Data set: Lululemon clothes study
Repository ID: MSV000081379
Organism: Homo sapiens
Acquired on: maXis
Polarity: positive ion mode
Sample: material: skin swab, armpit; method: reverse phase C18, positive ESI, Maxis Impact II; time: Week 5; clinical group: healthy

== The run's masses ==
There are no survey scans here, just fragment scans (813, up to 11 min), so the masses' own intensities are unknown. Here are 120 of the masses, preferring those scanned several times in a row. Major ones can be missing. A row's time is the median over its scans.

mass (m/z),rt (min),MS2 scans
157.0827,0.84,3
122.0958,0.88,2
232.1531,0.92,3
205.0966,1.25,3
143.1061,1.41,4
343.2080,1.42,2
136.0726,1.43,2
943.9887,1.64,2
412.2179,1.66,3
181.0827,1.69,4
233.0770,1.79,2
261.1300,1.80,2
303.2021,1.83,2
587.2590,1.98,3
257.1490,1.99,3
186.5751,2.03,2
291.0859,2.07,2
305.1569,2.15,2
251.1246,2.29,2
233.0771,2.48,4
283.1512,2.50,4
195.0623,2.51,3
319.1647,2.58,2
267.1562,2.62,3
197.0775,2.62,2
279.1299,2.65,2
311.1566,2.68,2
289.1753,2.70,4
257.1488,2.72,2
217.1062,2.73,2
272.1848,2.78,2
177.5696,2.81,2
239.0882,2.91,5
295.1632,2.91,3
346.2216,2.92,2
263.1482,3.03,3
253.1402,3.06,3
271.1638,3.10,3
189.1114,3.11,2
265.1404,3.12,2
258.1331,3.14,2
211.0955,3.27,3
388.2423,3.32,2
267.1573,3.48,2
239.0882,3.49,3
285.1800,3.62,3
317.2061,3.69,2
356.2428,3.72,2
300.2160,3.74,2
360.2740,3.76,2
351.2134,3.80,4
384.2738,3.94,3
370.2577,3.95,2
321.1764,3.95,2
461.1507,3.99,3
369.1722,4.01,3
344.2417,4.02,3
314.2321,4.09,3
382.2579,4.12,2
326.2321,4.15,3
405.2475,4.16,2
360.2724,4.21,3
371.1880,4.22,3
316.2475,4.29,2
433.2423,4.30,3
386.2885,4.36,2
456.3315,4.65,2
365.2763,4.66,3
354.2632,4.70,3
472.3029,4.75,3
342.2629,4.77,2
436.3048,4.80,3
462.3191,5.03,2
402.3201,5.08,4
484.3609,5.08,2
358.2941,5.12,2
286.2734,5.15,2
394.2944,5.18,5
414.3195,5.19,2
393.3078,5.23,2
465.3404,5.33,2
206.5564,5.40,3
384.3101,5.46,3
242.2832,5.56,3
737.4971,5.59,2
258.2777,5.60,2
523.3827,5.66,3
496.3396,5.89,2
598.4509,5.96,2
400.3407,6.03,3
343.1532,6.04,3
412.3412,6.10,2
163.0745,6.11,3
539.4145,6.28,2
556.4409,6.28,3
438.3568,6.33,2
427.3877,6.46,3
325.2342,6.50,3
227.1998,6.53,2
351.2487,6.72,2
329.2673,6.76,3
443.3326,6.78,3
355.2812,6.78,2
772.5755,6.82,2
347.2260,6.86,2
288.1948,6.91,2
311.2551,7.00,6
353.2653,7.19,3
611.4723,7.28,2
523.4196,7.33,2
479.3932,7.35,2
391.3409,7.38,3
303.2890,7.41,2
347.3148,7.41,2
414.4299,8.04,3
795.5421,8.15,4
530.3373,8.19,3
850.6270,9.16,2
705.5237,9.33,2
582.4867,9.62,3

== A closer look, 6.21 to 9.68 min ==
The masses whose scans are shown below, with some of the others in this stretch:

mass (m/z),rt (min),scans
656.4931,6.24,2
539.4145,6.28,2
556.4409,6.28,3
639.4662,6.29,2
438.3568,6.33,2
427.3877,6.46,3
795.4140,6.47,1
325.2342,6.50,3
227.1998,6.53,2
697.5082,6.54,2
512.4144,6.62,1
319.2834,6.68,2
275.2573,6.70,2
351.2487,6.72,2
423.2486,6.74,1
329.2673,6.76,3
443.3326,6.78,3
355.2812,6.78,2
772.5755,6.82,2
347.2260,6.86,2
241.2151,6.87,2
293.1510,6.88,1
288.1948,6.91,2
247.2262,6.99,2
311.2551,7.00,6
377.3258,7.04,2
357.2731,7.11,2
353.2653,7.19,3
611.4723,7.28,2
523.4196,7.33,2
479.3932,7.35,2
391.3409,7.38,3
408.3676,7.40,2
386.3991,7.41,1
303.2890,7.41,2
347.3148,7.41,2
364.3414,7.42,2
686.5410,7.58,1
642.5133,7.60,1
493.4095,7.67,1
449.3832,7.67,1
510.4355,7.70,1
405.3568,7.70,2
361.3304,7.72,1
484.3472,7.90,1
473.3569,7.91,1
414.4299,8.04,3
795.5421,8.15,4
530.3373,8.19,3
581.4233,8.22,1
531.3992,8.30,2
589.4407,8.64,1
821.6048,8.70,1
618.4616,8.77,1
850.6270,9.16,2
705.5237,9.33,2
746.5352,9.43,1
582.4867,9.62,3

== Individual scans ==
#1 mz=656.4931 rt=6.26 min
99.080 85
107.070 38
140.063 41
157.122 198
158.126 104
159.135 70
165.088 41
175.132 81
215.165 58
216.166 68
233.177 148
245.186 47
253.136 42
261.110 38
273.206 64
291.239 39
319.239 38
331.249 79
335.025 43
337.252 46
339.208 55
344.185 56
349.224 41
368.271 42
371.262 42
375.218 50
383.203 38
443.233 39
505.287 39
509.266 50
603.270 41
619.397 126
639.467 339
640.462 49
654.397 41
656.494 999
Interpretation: C33H70NO11+; most likely C33H66O11 as [M+NH4]+. No structure assigned. A better scan would help confirm this. Estimated probability 0.87.
Assigned peaks:
  m/z 656.494 C33H70NO11+ precursor
  m/z 640.462 C32H66NO11+ loss of CH4
  m/z 639.467 C33H67O11+ loss of NH3
  m/z 349.224 C17H33O7+
  m/z 337.252 C24H33O+
  m/z 331.249 C18H35O5+
  m/z 319.239 C24H31+
  m/z 273.206 C15H29O4+
  m/z 261.110 C15H17O4+
  m/z 233.177 C12H25O4+
  m/z 215.165 C12H23O3+
  m/z 175.132 C9H19O3+
  m/z 157.122 C9H17O2+
  m/z 107.070 C4H11O3+
  m/z 99.080 C6H11O+

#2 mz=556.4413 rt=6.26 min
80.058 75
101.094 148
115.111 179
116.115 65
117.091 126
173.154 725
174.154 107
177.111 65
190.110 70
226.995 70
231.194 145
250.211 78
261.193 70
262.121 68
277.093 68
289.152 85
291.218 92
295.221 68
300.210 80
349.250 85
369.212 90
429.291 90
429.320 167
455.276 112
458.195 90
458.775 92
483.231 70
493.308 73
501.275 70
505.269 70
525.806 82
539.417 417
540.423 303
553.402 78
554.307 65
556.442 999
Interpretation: C28H62NO9+; most likely C28H58O9 as [M+NH4]+. No structure assigned. Estimated probability 0.92. Class: Organooxygen compounds. A better scan would help confirm this.
Assigned peaks:
  m/z 556.442 C28H62NO9+ precursor
  m/z 539.417 C28H59O9+ loss of NH3
  m/z 291.218 C15H31O5+
  m/z 231.194 C13H27O3+
  m/z 177.111 C8H17O4+
  m/z 173.154 C10H21O2+
  m/z 117.091 C6H13O2+
  m/z 115.111 C7H15O+
Chance of each structure for C28H58O9 [M+NH4]+:
  CCCCOCC(C)OCC(C)OCC(C)OCC(C)OCC(C)OCC(C)OCC(C)OCC(C)O 36%
  CCCCOC(C)COC(C)COC(C)COC(C)COC(C)COC(C)COC(C)COC(C)CO 10%
  not listed 54%

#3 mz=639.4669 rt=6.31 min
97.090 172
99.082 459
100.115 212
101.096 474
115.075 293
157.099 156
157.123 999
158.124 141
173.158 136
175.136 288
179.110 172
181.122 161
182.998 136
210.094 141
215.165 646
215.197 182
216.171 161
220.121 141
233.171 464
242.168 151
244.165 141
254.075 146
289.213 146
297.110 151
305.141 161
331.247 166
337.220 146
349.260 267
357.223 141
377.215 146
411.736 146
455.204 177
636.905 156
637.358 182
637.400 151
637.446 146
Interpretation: Comes out with scan 1, and the two masses fit one molecule, C33H66O11, as [M+NH4]+ there and [M+H]+ here. That would make the ion C33H67O11+.

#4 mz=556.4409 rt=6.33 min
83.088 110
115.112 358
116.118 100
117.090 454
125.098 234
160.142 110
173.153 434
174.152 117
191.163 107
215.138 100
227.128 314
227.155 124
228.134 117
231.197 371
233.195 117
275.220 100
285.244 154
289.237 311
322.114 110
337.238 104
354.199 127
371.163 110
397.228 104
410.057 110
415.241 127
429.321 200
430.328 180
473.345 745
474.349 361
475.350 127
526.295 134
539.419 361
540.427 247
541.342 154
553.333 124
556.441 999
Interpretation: The ion is C28H62NO9+. A better scan would help confirm this.

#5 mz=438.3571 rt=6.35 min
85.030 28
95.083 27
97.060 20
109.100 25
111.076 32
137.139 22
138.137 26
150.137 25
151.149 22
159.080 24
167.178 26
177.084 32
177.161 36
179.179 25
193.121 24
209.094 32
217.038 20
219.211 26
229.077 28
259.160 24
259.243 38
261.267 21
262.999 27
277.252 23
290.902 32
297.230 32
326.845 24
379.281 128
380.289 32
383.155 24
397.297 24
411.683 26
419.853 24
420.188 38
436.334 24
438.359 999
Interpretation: Ion formula probably C26H48NO4+.

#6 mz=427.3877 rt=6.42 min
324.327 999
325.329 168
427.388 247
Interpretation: [M+H]+ of C25H50N2O3; a weak lead is carboxymethyl-dimethyl-[3-(octadecanoylamino)propyl]azanium, CCCCCCCCCCCCCCCCCC(=O)NCCC[N+](C)(C)CC(=O)[O-] or something close to it. Estimated probability 0.69.
Assigned peaks:
  m/z 427.388 C25H51N2O3+ precursor
  m/z 324.327 C21H42NO+ loss of C4H9NO2

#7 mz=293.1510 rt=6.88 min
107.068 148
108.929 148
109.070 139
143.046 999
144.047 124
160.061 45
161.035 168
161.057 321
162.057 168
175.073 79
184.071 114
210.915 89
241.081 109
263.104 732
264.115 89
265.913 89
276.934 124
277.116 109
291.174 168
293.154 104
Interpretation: The ion is C18H22NaO2+. This ion alone may not settle the call. Estimated probability 0.90.
Assigned peaks:
  m/z 293.154 C18H22NaO2+ precursor
  m/z 263.104 C16H16NaO2+ loss of C2H6
  m/z 161.057 C8H10NaO2+ loss of C10H12
  m/z 143.046 C8H8NaO+ loss of C10H14O

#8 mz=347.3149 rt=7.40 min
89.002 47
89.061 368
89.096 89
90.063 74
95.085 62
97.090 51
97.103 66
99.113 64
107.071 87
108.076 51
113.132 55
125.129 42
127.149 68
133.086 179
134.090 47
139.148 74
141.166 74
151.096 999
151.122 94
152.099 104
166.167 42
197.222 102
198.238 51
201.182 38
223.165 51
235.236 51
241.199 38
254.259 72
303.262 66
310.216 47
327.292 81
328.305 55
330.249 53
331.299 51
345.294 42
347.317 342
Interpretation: The ion is C20H43O4+. Estimated probability 1.00. Class: Organooxygen compounds.
Assigned peaks:
  m/z 347.317 C20H43O4+ precursor
  m/z 151.096 C6H15O4+ loss of C14H28
  m/z 141.166 C10H21+
  m/z 139.148 C10H19+
  m/z 127.149 C9H19+
  m/z 113.132 C8H17+
  m/z 107.071 C4H11O3+
  m/z 95.085 C7H11+
  m/z 89.096 C5H13O+

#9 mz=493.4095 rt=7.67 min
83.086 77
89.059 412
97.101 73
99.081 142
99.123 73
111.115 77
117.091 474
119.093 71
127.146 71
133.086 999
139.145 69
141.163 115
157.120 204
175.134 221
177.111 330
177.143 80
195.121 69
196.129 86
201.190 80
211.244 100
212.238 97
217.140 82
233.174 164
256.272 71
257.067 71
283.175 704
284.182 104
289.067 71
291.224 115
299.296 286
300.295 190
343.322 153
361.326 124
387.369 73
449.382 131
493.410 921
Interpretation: [M+H]+ of C27H56O7; a weak lead is CCCCCCCCCCCCCCCOCCOCCOCCOCCOCCOCCO or something close to it. Estimated probability 0.54. Class: Organooxygen compounds.
Assigned peaks:
  m/z 493.410 C27H57O7+ precursor
  m/z 449.382 C25H53O6+ loss of C2H4O
  m/z 343.322 C21H43O3+ loss of C6H14O4
  m/z 299.296 C19H39O2+ loss of C8H18O5
  m/z 283.175 C12H27O7+
  m/z 233.174 C12H25O4+
  m/z 211.244 C15H31+
  m/z 195.121 C8H19O5+
  m/z 175.134 C9H19O3+
  m/z 141.163 C10H21+
  m/z 127.146 C9H19+
  m/z 117.091 C6H13O2+
  m/z 111.115 C8H15+
  m/z 99.081 C6H11O+
  m/z 97.101 C7H13+
  m/z 83.086 C6H11+

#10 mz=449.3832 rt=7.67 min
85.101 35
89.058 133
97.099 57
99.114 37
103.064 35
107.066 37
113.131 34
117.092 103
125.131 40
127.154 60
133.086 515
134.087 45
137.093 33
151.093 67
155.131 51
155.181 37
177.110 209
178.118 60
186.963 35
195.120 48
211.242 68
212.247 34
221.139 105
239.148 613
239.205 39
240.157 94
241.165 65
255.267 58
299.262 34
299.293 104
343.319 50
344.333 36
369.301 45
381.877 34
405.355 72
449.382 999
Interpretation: [M+H]+ of C25H52O6; a weak lead is CCCCCCCCCCCCCCCOCCOCCOCCOCCOCCO or something close to it. Estimated probability 0.55. Class: Organooxygen compounds.
Assigned peaks:
  m/z 449.382 C25H53O6+ precursor
  m/z 405.355 C23H49O5+ loss of C2H4O
  m/z 369.301 C22H41O4+
  m/z 343.319 C21H43O3+ loss of C4H10O3
  m/z 299.293 C19H39O2+ loss of C6H14O4
  m/z 255.267 C17H35O+ loss of C8H18O5
  m/z 239.148 C10H23O6+
  m/z 211.242 C15H31+
  m/z 155.181 C11H23+
  m/z 125.131 C9H17+
  m/z 117.092 C6H13O2+
  m/z 113.131 C8H17+
  m/z 97.099 C7H13+
  m/z 85.101 C6H13+

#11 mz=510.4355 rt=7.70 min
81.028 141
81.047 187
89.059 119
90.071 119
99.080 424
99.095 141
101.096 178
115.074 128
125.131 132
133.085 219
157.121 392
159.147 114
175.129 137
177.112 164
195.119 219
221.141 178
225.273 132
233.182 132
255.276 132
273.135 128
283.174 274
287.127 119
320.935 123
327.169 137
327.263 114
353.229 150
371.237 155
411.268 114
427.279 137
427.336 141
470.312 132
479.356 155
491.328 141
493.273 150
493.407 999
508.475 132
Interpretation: Comes out with scan 9, and the two masses fit one molecule, C27H56O7, as [M+H]+ there and [M+NH4]+ here. That would make the ion C27H60NO7+.

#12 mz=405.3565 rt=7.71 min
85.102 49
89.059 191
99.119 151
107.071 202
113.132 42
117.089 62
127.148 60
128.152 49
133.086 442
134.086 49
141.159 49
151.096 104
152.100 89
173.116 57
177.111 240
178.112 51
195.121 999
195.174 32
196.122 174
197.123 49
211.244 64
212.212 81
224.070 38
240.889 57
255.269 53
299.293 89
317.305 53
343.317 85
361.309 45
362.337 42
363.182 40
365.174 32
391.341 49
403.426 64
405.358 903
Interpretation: [M+H]+ of C23H48O5; a weak lead is 2-[2-[2-(2-pentadecoxyethoxy)ethoxy]ethoxy]ethanol, CCCCCCCCCCCCCCCOCCOCCOCCOCCO or something close to it. Estimated probability 0.62. Class: Organooxygen compounds.
Assigned peaks:
  m/z 405.358 C23H49O5+ precursor
  m/z 391.341 C22H47O5+ loss of CH2
  m/z 343.317 C21H43O3+ loss of C2H6O2
  m/z 317.305 C19H41O3+ loss of C4H8O2
  m/z 299.293 C19H39O2+ loss of C4H10O3
  m/z 255.269 C17H35O+ loss of C6H14O4
  m/z 211.244 C15H31+ loss of C8H18O5
  m/z 195.121 C8H19O5+
  m/z 173.116 C9H17O3+
  m/z 151.096 C6H15O4+
  m/z 127.148 C9H19+
  m/z 113.132 C8H17+
  m/z 107.071 C4H11O3+
  m/z 99.119 C7H15+
  m/z 85.102 C6H13+

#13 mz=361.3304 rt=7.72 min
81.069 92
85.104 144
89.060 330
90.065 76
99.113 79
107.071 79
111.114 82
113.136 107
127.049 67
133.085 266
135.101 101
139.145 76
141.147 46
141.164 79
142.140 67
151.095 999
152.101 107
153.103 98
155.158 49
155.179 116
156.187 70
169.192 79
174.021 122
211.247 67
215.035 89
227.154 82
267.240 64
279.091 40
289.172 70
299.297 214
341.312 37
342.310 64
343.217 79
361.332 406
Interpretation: [M+H]+ of C21H44O4; a weak lead is 2-[2-(2-pentadecoxyethoxy)ethoxy]ethanol, CCCCCCCCCCCCCCCOCCOCCOCCO or something close to it. Estimated probability 0.61. Class: Organooxygen compounds.
Assigned peaks:
  m/z 361.332 C21H45O4+ precursor
  m/z 299.297 C19H39O2+ loss of C2H6O2
  m/z 155.179 C11H23+
  m/z 151.095 C6H15O4+
  m/z 141.164 C10H21+
  m/z 135.101 C6H15O3+
  m/z 107.071 C4H11O3+
  m/z 81.069 C6H9+

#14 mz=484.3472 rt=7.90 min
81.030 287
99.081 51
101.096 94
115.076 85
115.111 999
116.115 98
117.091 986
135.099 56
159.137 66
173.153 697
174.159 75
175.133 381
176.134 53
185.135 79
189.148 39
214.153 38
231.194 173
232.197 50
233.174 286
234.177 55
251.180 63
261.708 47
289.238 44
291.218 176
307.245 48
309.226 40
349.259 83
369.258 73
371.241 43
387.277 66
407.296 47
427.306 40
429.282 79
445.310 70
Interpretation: C23H50NO9+; most likely C23H46O9 as [M+NH4]+. No structure assigned. A better scan would help confirm this. Estimated probability 0.73.
Assigned peaks:
  m/z 407.296 C21H43O7+ loss of C2H7NO2
  m/z 387.277 C21H39O6+
  m/z 371.241 C20H35O6+
  m/z 349.259 C18H37O6+ loss of C5H13NO3
  m/z 309.226 C15H33O6+ loss of C8H17NO3
  m/z 307.245 C16H35O5+ loss of C7H15NO4
  m/z 291.218 C15H31O5+ loss of C8H19NO4
  m/z 289.238 C16H33O4+ loss of C7H17NO5
  m/z 251.180 C19H23+
  m/z 233.174 C12H25O4+
  m/z 231.194 C13H27O3+
  m/z 185.135 C14H17+
  m/z 175.133 C9H19O3+
  m/z 173.153 C10H21O2+
  m/z 159.137 C9H19O2+
  m/z 117.091 C6H13O2+
  m/z 115.111 C7H15O+
  m/z 115.076 C6H11O2+
  m/z 101.096 C6H13O+
  m/z 99.081 C6H11O+

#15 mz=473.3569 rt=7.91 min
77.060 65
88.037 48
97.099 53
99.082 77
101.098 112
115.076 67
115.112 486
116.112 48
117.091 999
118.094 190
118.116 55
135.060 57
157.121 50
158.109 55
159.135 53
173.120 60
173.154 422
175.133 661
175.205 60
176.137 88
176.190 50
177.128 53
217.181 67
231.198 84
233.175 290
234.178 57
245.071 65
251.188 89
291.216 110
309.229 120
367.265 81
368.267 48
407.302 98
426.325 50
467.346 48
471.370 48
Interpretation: Fragments with one fitting formula: 101.098 C6H13O+, 99.082 C6H11O+, 97.099 C7H13+, 77.060 C3H9O2+. Tentative formulas, best first: C25H49N2O6+, score 0.15.

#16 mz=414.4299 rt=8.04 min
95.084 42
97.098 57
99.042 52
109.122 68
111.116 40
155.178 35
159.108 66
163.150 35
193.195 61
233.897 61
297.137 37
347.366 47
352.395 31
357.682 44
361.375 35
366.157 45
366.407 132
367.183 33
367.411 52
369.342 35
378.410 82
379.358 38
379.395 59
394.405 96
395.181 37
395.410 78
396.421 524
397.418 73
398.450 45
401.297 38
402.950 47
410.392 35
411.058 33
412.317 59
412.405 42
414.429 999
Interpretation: Ion formula probably C26H56NO2+. Estimated probability 0.72.
Assigned peaks:
  m/z 414.429 C26H56NO2+ precursor
  m/z 396.421 C26H54NO+ loss of H2O
  m/z 379.395 C26H51O+ loss of H2O + NH3
  m/z 378.410 C26H52N+ loss of 2 H2O
  m/z 366.407 C25H52N+ loss of CH4O2
  m/z 352.395 C24H50N+ loss of C2H6O2
  m/z 347.366 C25H47+
  m/z 193.195 C14H25+
  m/z 163.150 C12H19+
  m/z 155.178 C11H23+
  m/z 111.116 C8H15+
  m/z 95.084 C7H11+

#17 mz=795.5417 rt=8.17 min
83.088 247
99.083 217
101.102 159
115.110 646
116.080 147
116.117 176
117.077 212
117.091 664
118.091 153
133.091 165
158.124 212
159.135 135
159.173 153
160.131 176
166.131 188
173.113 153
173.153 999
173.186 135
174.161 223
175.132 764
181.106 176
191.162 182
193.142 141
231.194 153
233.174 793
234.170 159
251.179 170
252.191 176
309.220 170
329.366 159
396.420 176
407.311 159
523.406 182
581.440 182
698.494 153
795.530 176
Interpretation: Tentatively CC(O)COC(C)COC(C)COC(C)COC(C)COC(C)COC(C)COC(C)COC(C)COC(C)COC(C)COC(C)COC(C)CO (C39H80O14, [M+Na]+). A better scan would help confirm this. Estimated probability 0.54.
Assigned peaks:
  m/z 233.174 C12H25O4+
  m/z 231.194 C13H27O3+
  m/z 193.142 C9H21O4+
  m/z 181.106 C7H17O5+
  m/z 175.132 C9H19O3+
  m/z 173.153 C10H21O2+
  m/z 159.173 C10H23O+
  m/z 117.091 C6H13O2+
Chance of each structure for C39H80O14 [M+Na]+:
  CC(O)COC(C)COC(C)COC(C)COC(C)COC(C)COC(C)COC(C)COC(C)COC(C)COC(C)COC(C)COC(C)CO 54%
  not listed 46%

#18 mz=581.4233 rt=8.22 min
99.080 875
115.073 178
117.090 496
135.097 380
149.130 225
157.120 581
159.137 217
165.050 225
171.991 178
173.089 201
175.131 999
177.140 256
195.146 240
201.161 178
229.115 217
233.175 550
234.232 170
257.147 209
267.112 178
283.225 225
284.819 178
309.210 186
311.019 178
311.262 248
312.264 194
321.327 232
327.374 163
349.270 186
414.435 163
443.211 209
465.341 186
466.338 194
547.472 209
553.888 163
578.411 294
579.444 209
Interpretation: Ion formula probably C30H61O10+. A better scan would help confirm this. Some main peaks are unassigned, so the spectrum may be mixed.

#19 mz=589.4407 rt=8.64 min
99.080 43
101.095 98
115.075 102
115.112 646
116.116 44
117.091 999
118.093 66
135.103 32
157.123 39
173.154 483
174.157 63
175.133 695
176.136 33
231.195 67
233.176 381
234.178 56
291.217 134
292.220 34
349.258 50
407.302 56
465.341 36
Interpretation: Tentative formulas, best first: C31H61N2O8+, score 0.14.

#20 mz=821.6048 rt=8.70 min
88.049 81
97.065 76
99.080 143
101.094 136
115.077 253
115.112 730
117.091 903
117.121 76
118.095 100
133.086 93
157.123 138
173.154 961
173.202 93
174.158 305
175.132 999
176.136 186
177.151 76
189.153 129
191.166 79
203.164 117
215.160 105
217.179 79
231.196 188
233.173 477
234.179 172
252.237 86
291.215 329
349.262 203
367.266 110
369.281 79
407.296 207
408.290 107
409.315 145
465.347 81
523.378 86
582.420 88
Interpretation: Fragments with one fitting formula: 173.202 C10H25N2+, 115.077 C6H11O2+.

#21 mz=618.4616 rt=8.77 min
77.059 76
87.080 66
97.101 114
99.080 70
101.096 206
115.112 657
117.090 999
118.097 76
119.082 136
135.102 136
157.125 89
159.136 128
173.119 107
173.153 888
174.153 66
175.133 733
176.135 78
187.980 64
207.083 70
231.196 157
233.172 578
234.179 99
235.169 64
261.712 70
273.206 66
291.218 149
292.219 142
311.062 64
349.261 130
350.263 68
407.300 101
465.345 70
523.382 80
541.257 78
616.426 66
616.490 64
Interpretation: Fragments with one fitting formula: 118.097 C4H12N3O+, 97.101 C7H13+, 77.059 C3H9O2+.

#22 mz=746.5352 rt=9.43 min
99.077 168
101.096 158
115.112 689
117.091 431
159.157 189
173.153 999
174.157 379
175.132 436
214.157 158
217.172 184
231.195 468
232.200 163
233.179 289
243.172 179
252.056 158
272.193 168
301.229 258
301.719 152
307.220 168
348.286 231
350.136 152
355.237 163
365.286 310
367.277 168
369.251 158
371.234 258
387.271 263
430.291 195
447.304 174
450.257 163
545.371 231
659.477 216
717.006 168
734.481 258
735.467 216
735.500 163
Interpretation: Tentative formulas, best first: C40H77NO9P+, score 0.13.

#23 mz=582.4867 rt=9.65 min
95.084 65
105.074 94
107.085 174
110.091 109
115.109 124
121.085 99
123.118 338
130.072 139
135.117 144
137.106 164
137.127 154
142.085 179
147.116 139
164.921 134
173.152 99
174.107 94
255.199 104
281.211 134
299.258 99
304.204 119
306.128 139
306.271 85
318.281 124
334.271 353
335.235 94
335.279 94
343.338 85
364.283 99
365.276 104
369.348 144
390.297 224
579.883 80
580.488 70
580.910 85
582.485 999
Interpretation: Fragments with one fitting formula: 123.118 C9H15+, 121.085 C5H13O3+.

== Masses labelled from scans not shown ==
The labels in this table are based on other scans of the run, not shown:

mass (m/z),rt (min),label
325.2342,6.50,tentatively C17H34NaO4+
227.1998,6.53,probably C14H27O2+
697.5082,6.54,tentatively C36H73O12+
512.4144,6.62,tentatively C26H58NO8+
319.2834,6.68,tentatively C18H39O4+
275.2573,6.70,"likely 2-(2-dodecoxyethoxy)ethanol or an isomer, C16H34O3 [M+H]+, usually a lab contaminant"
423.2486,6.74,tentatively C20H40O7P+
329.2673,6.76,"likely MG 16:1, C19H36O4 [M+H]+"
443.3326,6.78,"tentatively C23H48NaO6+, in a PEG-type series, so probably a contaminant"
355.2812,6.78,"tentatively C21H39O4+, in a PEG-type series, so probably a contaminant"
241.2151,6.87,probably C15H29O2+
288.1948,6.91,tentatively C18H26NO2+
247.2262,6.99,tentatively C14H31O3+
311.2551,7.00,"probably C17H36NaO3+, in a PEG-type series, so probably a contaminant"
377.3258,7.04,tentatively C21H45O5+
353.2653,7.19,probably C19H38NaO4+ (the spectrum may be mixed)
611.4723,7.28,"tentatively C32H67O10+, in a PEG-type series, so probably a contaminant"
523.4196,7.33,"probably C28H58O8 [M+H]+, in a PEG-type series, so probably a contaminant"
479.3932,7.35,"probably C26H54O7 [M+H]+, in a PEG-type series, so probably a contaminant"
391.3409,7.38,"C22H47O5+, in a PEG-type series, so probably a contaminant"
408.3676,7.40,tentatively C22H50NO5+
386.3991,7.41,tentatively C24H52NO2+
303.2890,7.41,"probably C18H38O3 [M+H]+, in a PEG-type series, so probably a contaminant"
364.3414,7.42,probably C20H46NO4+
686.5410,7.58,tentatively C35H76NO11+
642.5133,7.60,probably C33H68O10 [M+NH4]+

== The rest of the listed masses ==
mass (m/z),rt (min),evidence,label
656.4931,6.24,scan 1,probably C33H66O11 [M+NH4]+
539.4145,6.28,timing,probably [M+H]+ of the molecule that gives 556.4409 (C28H58O9)
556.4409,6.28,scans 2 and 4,probably C28H58O9 [M+NH4]+
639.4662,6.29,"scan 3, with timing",probably [M+H]+ of the molecule that gives 656.4931 (C33H66O11)
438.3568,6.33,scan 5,tentatively C26H48NO4+
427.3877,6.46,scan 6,"tentatively carboxymethyl-dimethyl-[3-(octadecanoylamino)propyl]azanium or an isomer, C25H50N2O3 [M+H]+, usually a lab contaminant"
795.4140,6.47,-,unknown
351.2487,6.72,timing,probably [M+Na]+ of the molecule that gives 329.2673 (likely MG 16:1)
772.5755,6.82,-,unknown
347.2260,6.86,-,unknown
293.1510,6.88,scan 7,probably C18H22NaO2+
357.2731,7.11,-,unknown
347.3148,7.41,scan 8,"C20H43O4+, in a PEG-type series, so probably a contaminant"
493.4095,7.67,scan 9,"tentatively CCCCCCCCCCCCCCCOCCOCCOCCOCCOCCOCCO or an isomer, C27H56O7 [M+H]+, usually a lab contaminant"
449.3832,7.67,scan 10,"tentatively CCCCCCCCCCCCCCCOCCOCCOCCOCCOCCO or an isomer, C25H52O6 [M+H]+, usually a lab contaminant"
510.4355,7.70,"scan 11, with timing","probably [M+NH4]+ of the molecule that gives 493.4095 (tentatively CCCCCCCCCCCCCCCOCCOCCOCCOCCOCCOCCO or an isomer), usually a lab contaminant"
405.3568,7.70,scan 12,"tentatively 2-[2-[2-(2-pentadecoxyethoxy)ethoxy]ethoxy]ethanol or an isomer, C23H48O5 [M+H]+, usually a lab contaminant"
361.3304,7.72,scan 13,"tentatively 2-[2-(2-pentadecoxyethoxy)ethoxy]ethanol or an isomer, C21H44O4 [M+H]+, usually a lab contaminant"
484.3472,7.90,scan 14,probably C23H46O9 [M+NH4]+
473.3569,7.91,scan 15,unknown
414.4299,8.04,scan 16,tentatively C26H56NO2+
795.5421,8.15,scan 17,"tentatively CC(O)COC(C)COC(C)COC(C)COC(C)COC(C)COC(C)COC(C)COC(C)COC(C)COC(C)COC(C)COC(C)CO, C39H80O14 [M+Na]+, usually a lab contaminant"
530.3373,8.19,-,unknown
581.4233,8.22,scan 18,tentatively C30H61O10+ (the spectrum may be mixed)
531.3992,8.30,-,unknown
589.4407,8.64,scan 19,unknown
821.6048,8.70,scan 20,unknown
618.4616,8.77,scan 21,unknown
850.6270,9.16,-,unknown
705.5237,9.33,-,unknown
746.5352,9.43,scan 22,unknown
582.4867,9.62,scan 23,unknown

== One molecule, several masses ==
- At 6.24 min, 2 masses probably come from one molecule, C33H66O11: 656.4931 [M+NH4]+ and 639.4662 [M+H]+.
- At 6.28 min, 2 masses probably come from one molecule, C28H58O9: 556.4409 [M+NH4]+ and 539.4145 [M+H]+.
- At 6.76 min, 2 masses probably come from one molecule, likely MG 16:1 (C19H36O4): 329.2673 [M+H]+ and 351.2487 [M+Na]+.
- At 7.67 min, 2 masses probably come from one molecule, tentatively CCCCCCCCCCCCCCCOCCOCCOCCOCCOCCOCCO or an isomer (C27H56O7), usually a lab contaminant: 493.4095 [M+H]+ and 510.4355 [M+NH4]+.